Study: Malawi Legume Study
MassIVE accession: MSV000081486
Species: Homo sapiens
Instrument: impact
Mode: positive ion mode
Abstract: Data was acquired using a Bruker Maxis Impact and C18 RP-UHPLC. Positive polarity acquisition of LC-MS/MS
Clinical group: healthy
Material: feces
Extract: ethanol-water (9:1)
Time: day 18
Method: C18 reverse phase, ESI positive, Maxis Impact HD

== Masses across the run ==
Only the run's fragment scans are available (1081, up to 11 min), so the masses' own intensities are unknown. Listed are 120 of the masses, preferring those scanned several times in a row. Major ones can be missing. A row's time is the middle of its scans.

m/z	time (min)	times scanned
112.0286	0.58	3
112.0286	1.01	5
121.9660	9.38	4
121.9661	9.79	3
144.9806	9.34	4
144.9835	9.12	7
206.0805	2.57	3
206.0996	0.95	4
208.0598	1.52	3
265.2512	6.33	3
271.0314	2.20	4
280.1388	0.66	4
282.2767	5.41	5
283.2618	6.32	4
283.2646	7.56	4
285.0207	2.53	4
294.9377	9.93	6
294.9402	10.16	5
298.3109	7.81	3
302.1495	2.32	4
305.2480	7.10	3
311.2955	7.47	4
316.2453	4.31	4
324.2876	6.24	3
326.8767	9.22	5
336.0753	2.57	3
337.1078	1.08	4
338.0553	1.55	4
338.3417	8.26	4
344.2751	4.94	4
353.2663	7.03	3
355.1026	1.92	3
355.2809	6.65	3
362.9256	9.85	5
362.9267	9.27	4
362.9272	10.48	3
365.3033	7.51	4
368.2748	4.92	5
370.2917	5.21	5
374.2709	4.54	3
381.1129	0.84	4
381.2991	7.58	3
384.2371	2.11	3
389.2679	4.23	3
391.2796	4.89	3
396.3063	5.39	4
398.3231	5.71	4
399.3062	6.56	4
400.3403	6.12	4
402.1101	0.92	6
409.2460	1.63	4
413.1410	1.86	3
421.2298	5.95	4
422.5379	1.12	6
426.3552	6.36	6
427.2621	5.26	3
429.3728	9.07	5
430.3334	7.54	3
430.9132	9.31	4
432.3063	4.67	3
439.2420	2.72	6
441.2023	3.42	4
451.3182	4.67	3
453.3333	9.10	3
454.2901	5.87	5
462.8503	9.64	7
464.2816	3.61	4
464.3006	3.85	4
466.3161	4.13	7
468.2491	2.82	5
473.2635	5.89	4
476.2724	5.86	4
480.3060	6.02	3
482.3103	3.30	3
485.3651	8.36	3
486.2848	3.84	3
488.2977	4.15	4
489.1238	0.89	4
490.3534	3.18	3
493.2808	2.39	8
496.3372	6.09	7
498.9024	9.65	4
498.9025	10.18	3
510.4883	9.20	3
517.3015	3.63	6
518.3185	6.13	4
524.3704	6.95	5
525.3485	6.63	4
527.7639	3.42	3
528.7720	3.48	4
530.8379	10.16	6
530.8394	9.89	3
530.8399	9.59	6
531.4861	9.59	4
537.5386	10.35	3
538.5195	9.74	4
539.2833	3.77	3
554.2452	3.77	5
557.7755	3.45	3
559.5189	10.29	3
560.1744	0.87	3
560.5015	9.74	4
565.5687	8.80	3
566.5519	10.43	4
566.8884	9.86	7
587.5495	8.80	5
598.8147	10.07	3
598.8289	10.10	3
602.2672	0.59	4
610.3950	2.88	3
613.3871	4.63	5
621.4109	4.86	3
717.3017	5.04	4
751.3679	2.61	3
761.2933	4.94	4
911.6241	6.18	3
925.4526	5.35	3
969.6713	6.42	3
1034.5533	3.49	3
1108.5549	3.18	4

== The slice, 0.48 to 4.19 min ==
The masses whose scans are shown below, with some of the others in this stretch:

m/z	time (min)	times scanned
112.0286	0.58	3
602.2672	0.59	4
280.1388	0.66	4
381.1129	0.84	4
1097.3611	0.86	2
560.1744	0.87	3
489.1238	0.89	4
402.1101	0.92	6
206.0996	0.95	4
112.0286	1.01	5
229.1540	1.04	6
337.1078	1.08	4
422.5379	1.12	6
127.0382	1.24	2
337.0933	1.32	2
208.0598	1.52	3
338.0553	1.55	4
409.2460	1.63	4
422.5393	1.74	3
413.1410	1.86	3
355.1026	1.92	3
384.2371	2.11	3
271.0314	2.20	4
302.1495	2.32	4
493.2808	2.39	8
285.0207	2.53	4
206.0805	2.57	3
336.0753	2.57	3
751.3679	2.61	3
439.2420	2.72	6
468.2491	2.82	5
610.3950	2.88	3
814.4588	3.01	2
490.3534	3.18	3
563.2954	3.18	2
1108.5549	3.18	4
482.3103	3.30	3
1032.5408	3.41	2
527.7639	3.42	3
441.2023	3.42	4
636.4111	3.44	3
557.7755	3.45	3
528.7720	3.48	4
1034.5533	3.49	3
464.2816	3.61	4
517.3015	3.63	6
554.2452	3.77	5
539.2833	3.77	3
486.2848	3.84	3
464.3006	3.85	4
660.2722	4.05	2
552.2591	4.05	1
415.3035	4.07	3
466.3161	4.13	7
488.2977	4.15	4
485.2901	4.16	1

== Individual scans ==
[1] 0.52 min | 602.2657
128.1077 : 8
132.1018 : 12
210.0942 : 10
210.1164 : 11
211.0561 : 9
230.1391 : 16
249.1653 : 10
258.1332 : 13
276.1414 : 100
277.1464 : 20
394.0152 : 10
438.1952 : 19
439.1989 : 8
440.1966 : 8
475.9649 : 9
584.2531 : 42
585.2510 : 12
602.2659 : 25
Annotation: Tentative composition C24H44NO16+.

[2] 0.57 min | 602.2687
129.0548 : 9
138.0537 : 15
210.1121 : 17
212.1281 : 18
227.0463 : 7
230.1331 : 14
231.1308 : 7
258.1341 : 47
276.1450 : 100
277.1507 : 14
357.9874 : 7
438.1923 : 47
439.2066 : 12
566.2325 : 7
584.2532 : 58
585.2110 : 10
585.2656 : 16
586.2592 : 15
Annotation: Tentative composition C24H44NO16+. A better scan would help confirm this. Estimated probability 0.68.
Annotated peaks: 129.0548 C6H9O3+; 210.1121 C11H16NO3+; 212.1281 C11H18NO3+; 258.1341 C12H20NO5+; 276.1450 C12H22NO6+; 584.2532 C24H42NO15+ (loss of H2O)

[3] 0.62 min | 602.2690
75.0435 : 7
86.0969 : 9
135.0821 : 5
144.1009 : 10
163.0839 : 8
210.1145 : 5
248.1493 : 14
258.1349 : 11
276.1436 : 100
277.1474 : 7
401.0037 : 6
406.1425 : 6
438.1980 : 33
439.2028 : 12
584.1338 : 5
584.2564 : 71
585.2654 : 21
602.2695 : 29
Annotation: Likely formula C24H43NO16 ([M+H]+, ion C24H44NO16+). A better scan would help confirm this. Estimated probability 0.86.
Annotated peaks: 75.0435 C3H7O2+; 86.0969 C5H12N+; 144.1009 C7H14NO2+; 248.1493 C11H22NO5+; 258.1349 C12H20NO5+; 276.1436 C12H22NO6+; 438.1980 C18H32NO11+ (loss of C6H12O5); 584.2564 C24H42NO15+ (loss of H2O); 602.2695 C24H44NO16+ precursor

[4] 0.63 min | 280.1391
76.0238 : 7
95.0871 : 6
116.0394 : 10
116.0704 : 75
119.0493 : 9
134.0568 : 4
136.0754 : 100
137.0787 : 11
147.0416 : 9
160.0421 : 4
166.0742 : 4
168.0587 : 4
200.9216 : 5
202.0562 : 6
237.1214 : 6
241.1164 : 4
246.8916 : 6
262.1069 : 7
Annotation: By mass alone: 116.0704 C5H10NO2+. Candidate ion formulas, none certain: C11H22NO7+, score 0.46. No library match.

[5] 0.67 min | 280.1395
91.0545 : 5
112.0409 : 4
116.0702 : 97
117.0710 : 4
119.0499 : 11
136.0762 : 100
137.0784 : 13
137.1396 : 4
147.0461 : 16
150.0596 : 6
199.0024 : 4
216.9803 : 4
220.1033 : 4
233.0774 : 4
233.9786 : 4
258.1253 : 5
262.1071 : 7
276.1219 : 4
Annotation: By mass alone: 116.0702 C5H10NO2+. Candidate ion formulas, none certain: C12H26NO2S2+, score 0.16. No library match.

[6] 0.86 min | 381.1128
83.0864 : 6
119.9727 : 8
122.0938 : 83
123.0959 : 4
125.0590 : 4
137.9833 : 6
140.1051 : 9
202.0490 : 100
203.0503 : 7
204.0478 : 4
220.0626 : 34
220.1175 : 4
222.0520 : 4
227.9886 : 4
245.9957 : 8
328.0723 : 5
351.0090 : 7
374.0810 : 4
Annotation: Composition C12H26N2NaO6S2+; not identified further. Estimated probability 0.96.
Annotated peaks: 83.0864 C6H11+; 122.0938 C6H13NNa+; 140.1051 C6H15NNaO+

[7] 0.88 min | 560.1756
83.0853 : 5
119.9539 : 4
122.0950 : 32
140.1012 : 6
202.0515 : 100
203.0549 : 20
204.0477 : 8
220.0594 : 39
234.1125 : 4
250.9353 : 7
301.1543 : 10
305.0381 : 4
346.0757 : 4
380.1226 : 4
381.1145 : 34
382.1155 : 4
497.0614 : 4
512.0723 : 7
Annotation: By mass alone: 83.0853 C6H11+. Candidate ion formulas, none certain: C25H31NNaO12+, score 0.11. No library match.

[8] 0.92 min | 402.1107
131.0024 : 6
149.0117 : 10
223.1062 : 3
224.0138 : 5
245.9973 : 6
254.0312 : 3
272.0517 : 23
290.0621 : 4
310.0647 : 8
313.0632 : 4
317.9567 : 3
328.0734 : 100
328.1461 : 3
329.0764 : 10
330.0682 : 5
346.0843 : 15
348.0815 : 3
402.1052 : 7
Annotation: Candidate ion formulas, none certain: C19H20N3O5S+, score 0.14. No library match.

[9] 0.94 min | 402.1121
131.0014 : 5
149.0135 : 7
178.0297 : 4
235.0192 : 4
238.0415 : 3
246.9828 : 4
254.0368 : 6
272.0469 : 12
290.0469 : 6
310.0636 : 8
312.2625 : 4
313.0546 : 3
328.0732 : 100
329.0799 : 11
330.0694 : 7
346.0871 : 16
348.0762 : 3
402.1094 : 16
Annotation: Tentative composition C19H20N3O5S+. Estimated probability 0.59.
Structure candidates for C19H19N3O5S [M+H]+, most likely first: CCOC(=O)CNS(=O)(=O)c1cc(-c2n[nH]c(=O)c3ccccc23)ccc1C 0.40; none of these 0.60
Annotated peaks: 310.0636 C16H12N3O2S+ (loss of C3H8O3); 328.0732 C16H14N3O3S+ (loss of C3H6O2); 330.0694 C19H12N3OS+; 346.0871 C16H16N3O4S+ (loss of C3H4O); 402.1094 C19H20N3O5S+ precursor

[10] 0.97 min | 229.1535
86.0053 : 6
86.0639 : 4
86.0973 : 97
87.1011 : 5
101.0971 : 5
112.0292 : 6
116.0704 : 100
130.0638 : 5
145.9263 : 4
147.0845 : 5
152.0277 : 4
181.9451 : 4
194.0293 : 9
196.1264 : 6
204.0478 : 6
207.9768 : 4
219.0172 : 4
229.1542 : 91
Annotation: Likely formula C11H20N2O3 ([M+H]+, ion C11H21N2O3+). A better scan would help confirm this. Estimated probability 0.91.
Annotated peaks: 86.0973 C5H12N+ (loss of C6H9NO3); 101.0971 C6H13O+ (loss of C5H8N2O2); 116.0704 C5H10NO2+ (loss of C6H11NO); 229.1542 C11H21N2O3+ precursor

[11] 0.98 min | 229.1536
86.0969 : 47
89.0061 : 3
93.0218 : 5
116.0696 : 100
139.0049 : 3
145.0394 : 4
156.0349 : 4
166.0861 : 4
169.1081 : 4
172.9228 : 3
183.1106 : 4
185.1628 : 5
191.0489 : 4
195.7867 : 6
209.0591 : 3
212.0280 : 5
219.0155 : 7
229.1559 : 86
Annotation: Likely formula C11H20N2O3 ([M+H]+, ion C11H21N2O3+). Estimated probability 0.91. Likely class: Carboxylic acids and derivatives. A better scan would help confirm this.
Structure candidates for C11H20N2O3 [M+H]+, most likely first: H-Ile-Pro-OH, CCC(C)C(N)C(=O)N1CCCC1C(=O)O 0.26; Leucylproline, CC(C)CC(N)C(=O)N1CCCC1C(=O)O 0.15; none of these 0.59
Annotated peaks: 86.0969 C5H12N+ (loss of C6H9NO3); 116.0696 C5H10NO2+ (loss of C6H11NO); 166.0861 C9H12NO2+; 229.1559 C11H21N2O3+ precursor

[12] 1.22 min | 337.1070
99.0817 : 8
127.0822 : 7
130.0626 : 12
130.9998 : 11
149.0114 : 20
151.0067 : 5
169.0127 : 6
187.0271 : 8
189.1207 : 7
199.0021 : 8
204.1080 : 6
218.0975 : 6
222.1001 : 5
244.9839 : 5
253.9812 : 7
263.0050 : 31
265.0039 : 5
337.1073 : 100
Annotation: Tentative composition C18H18NaO5+. This ion alone may not settle the call.

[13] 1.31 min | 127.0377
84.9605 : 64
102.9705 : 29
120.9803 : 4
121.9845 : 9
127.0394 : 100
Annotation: Reads as inorganic or metal-containing ion. Estimated probability 0.80.

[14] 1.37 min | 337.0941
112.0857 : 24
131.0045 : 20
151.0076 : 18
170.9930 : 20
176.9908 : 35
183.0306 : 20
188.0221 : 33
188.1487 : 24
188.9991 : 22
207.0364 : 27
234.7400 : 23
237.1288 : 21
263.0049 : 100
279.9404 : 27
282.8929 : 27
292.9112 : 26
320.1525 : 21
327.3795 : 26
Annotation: Tentative composition C16H18ClN2O4+. A better scan would help confirm this.

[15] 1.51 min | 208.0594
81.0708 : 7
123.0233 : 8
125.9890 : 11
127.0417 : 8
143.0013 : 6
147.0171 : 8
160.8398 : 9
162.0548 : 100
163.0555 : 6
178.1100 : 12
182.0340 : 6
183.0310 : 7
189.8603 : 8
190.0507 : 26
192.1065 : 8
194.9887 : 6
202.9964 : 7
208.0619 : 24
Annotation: Likely formula C10H9NO4 ([M+H]+, ion C10H10NO4+). A better scan would help confirm this. Estimated probability 0.91.
Annotated peaks: 162.0548 C9H8NO2+ (loss of CH2O2); 190.0507 C10H8NO3+ (loss of H2O); 208.0619 C10H10NO4+ precursor

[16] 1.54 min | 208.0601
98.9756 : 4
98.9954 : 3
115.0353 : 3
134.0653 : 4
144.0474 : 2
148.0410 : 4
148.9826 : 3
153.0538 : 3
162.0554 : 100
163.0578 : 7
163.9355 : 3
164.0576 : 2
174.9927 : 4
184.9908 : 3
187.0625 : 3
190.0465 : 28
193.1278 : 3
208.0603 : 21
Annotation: Likely formula C10H9NO4 ([M+H]+, ion C10H10NO4+). A better scan would help confirm this. Estimated probability 0.92.
Structure candidates for C10H9NO4 [M+H]+, most likely first: 2-(6-hydroxy-2-oxo-1,3-dihydroindol-3-yl)acetic acid, O=C(O)CC1C(=O)Nc2cc(O)ccc21 0.15; 2-(5-hydroxy-2-oxo-1,3-dihydroindol-3-yl)acetic acid, O=C(O)CC1C(=O)Nc2ccc(O)cc21 (in silico) 0.06; none of these 0.79
Annotated peaks: 162.0554 C9H8NO2+ (loss of CH2O2); 208.0603 C10H10NO4+ precursor

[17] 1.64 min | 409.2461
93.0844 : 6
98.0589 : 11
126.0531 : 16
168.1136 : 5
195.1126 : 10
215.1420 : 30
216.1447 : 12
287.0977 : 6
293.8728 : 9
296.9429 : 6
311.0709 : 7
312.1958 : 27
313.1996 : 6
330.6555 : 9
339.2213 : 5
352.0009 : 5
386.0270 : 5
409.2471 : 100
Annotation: Composition C20H33N4O5+; not identified further. A better scan would help confirm this.

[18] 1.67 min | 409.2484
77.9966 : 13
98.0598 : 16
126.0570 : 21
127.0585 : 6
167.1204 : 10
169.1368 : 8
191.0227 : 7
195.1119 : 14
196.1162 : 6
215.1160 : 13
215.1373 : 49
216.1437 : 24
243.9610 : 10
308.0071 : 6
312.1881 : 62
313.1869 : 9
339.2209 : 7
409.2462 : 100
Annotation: Tentative composition C25H33N2O3+.

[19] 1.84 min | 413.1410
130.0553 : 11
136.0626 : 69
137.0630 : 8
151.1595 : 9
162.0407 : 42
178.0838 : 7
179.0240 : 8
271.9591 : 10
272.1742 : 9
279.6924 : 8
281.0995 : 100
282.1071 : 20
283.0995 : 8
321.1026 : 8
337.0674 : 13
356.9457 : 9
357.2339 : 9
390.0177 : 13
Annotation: [M+H]+ of C15H20N6O8; best candidate, uncertain: N6-Threonylcarbamoyladenosine, CC(O)C(NC(=O)Nc1ncnc2c1ncn2C1OC(CO)C(O)C1O)C(=O)O. Estimated probability 0.53. Likely class: Purine nucleosides.
Structure candidates for C15H20N6O8 [M+H]+, most likely first: N6-Threonylcarbamoyladenosine, CC(O)C(NC(=O)Nc1ncnc2c1ncn2C1OC(CO)C(O)C1O)C(=O)O 0.53; CC(O)C(NC(=O)Nc1ncnc2c1ncn2C1(O)COC(CO)C1O)C(=O)O 0.04; CC(O)C(NC(=O)Nc1ncnc2c1ncn2C1(CO)OCC(O)C1O)C(=O)O 0.03; none of these 0.40
Annotated peaks: 136.0626 C5H6N5+; 281.0995 C10H13N6O4+ (loss of C5H8O4); 283.0995 C6H15N6O7+ (loss of C9H6O); 321.1026 C10H17N4O8+ (loss of C5H4N2)

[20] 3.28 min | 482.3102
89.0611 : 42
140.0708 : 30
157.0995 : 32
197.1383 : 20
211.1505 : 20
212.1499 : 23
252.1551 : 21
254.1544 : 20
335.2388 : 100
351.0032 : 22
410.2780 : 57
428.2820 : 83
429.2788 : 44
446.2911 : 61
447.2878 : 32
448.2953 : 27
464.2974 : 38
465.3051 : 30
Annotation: Mass differences fit H2O to 464.2974, 2 H2O to 446.2911. No formula scored well. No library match.

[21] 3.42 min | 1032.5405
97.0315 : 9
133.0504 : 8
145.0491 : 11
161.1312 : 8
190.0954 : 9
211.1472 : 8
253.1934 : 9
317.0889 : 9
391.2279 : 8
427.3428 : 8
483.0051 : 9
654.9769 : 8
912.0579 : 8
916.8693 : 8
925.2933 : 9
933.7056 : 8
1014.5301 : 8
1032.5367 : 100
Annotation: [M+H]+ of C50H81NO21; a weak lead is Dehydrotomatine, CC1CCC2(NC1)OC1CC3C4CC=C5CC(OC6OC(CO)C(OC7OC(CO)C(O)C(OC8OCC(O)C(O)C8O)C7OC7OC(CO)C(O)C(O)C7O)C(O)C6O)CCC5(C)C4CCC3(C)C1C2C or something close to it.

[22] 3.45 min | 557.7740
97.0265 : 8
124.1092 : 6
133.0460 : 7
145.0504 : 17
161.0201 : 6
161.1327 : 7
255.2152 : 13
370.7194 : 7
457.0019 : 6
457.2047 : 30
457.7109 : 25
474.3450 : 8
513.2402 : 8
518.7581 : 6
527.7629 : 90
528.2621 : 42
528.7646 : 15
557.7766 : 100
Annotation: Mass differences fit CH2O to 527.7629. By mass alone: 161.1327 C12H17+. No formula scored well. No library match.

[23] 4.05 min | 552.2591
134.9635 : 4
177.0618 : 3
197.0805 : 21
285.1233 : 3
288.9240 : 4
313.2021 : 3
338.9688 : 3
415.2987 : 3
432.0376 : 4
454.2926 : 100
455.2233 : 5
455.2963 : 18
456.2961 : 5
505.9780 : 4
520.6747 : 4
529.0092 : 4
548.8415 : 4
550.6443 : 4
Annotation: Tentative composition C26H43NNaO8S+. This ion alone may not settle the call. Estimated probability 0.69.
Annotated peaks: 197.0805 C10H13O4+; 454.2926 C26H41NNaO4+ (loss of H2O4S)

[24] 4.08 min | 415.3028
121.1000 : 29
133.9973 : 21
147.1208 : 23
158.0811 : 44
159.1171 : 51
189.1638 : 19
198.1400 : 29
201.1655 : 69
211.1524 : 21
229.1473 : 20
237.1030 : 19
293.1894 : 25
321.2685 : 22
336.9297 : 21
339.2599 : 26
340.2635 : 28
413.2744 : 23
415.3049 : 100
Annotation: By mass alone: 159.1171 C12H15+. No formula scored well. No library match.

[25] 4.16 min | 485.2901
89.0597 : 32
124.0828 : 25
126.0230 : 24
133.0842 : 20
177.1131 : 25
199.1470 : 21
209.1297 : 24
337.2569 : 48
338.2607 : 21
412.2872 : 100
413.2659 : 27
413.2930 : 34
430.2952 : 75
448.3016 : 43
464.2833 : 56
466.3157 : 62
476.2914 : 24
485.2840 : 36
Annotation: By mass alone: 89.0597 C4H9O2+. No formula scored well. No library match.

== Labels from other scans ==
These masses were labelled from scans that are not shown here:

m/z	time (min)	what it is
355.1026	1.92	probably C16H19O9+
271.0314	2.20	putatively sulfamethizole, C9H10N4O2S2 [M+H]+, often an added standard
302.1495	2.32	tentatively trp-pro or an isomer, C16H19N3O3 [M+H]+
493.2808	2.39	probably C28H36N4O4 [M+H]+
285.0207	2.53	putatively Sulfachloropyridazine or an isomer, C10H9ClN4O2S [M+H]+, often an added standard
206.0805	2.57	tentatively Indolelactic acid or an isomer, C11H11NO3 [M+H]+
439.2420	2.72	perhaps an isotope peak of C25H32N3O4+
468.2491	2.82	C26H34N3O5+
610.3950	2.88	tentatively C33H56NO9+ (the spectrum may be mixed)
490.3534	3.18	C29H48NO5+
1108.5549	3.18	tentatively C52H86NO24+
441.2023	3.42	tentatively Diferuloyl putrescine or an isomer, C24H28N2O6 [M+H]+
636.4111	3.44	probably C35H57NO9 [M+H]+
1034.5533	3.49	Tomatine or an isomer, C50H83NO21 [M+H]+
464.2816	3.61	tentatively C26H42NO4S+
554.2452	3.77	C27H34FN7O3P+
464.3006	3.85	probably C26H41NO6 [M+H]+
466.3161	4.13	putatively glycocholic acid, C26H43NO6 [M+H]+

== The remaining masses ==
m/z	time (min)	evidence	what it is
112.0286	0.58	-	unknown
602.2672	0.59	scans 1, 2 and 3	probably C24H43NO16 [M+H]+
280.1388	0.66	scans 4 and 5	unknown
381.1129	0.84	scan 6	C12H26N2NaO6S2+
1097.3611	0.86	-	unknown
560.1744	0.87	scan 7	unknown
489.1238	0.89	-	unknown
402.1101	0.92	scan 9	tentatively C19H20N3O5S+
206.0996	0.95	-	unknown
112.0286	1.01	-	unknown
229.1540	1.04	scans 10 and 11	probably C11H20N2O3 [M+H]+
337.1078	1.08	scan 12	tentatively C18H18NaO5+
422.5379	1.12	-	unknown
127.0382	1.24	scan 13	probably an inorganic or metal-containing ion
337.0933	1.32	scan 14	tentatively C16H18ClN2O4+
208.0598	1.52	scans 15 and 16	probably C10H9NO4 [M+H]+
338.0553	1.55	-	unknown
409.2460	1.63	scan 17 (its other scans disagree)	probably C20H33N4O5+
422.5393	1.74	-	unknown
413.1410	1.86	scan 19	tentatively N6-Threonylcarbamoyladenosine, C15H20N6O8 [M+H]+
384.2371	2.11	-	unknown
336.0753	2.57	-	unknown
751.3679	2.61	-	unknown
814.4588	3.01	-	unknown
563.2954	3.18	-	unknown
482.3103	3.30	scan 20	unknown
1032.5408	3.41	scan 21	tentatively Dehydrotomatine or an isomer, C50H81NO21 [M+H]+
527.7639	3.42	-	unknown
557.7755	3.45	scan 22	unknown
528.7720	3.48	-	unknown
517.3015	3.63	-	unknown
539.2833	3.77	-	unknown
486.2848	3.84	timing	probably [M+Na]+ of the molecule that gives 464.3006 (C26H41NO6)
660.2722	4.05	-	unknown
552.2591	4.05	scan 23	tentatively C26H43NNaO8S+
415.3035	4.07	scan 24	unknown
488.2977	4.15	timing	probably [M+Na]+ of the molecule that gives 466.3161 (putatively glycocholic acid)
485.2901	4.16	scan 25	unknown

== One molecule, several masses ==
- At 3.85 min, 2 masses probably come from one molecule, C26H41NO6: 464.3006 [M+H]+ and 486.2848 [M+Na]+.
- At 4.13 min, 2 masses probably come from one molecule, putatively glycocholic acid (C26H43NO6): 466.3161 [M+H]+ and 488.2977 [M+Na]+.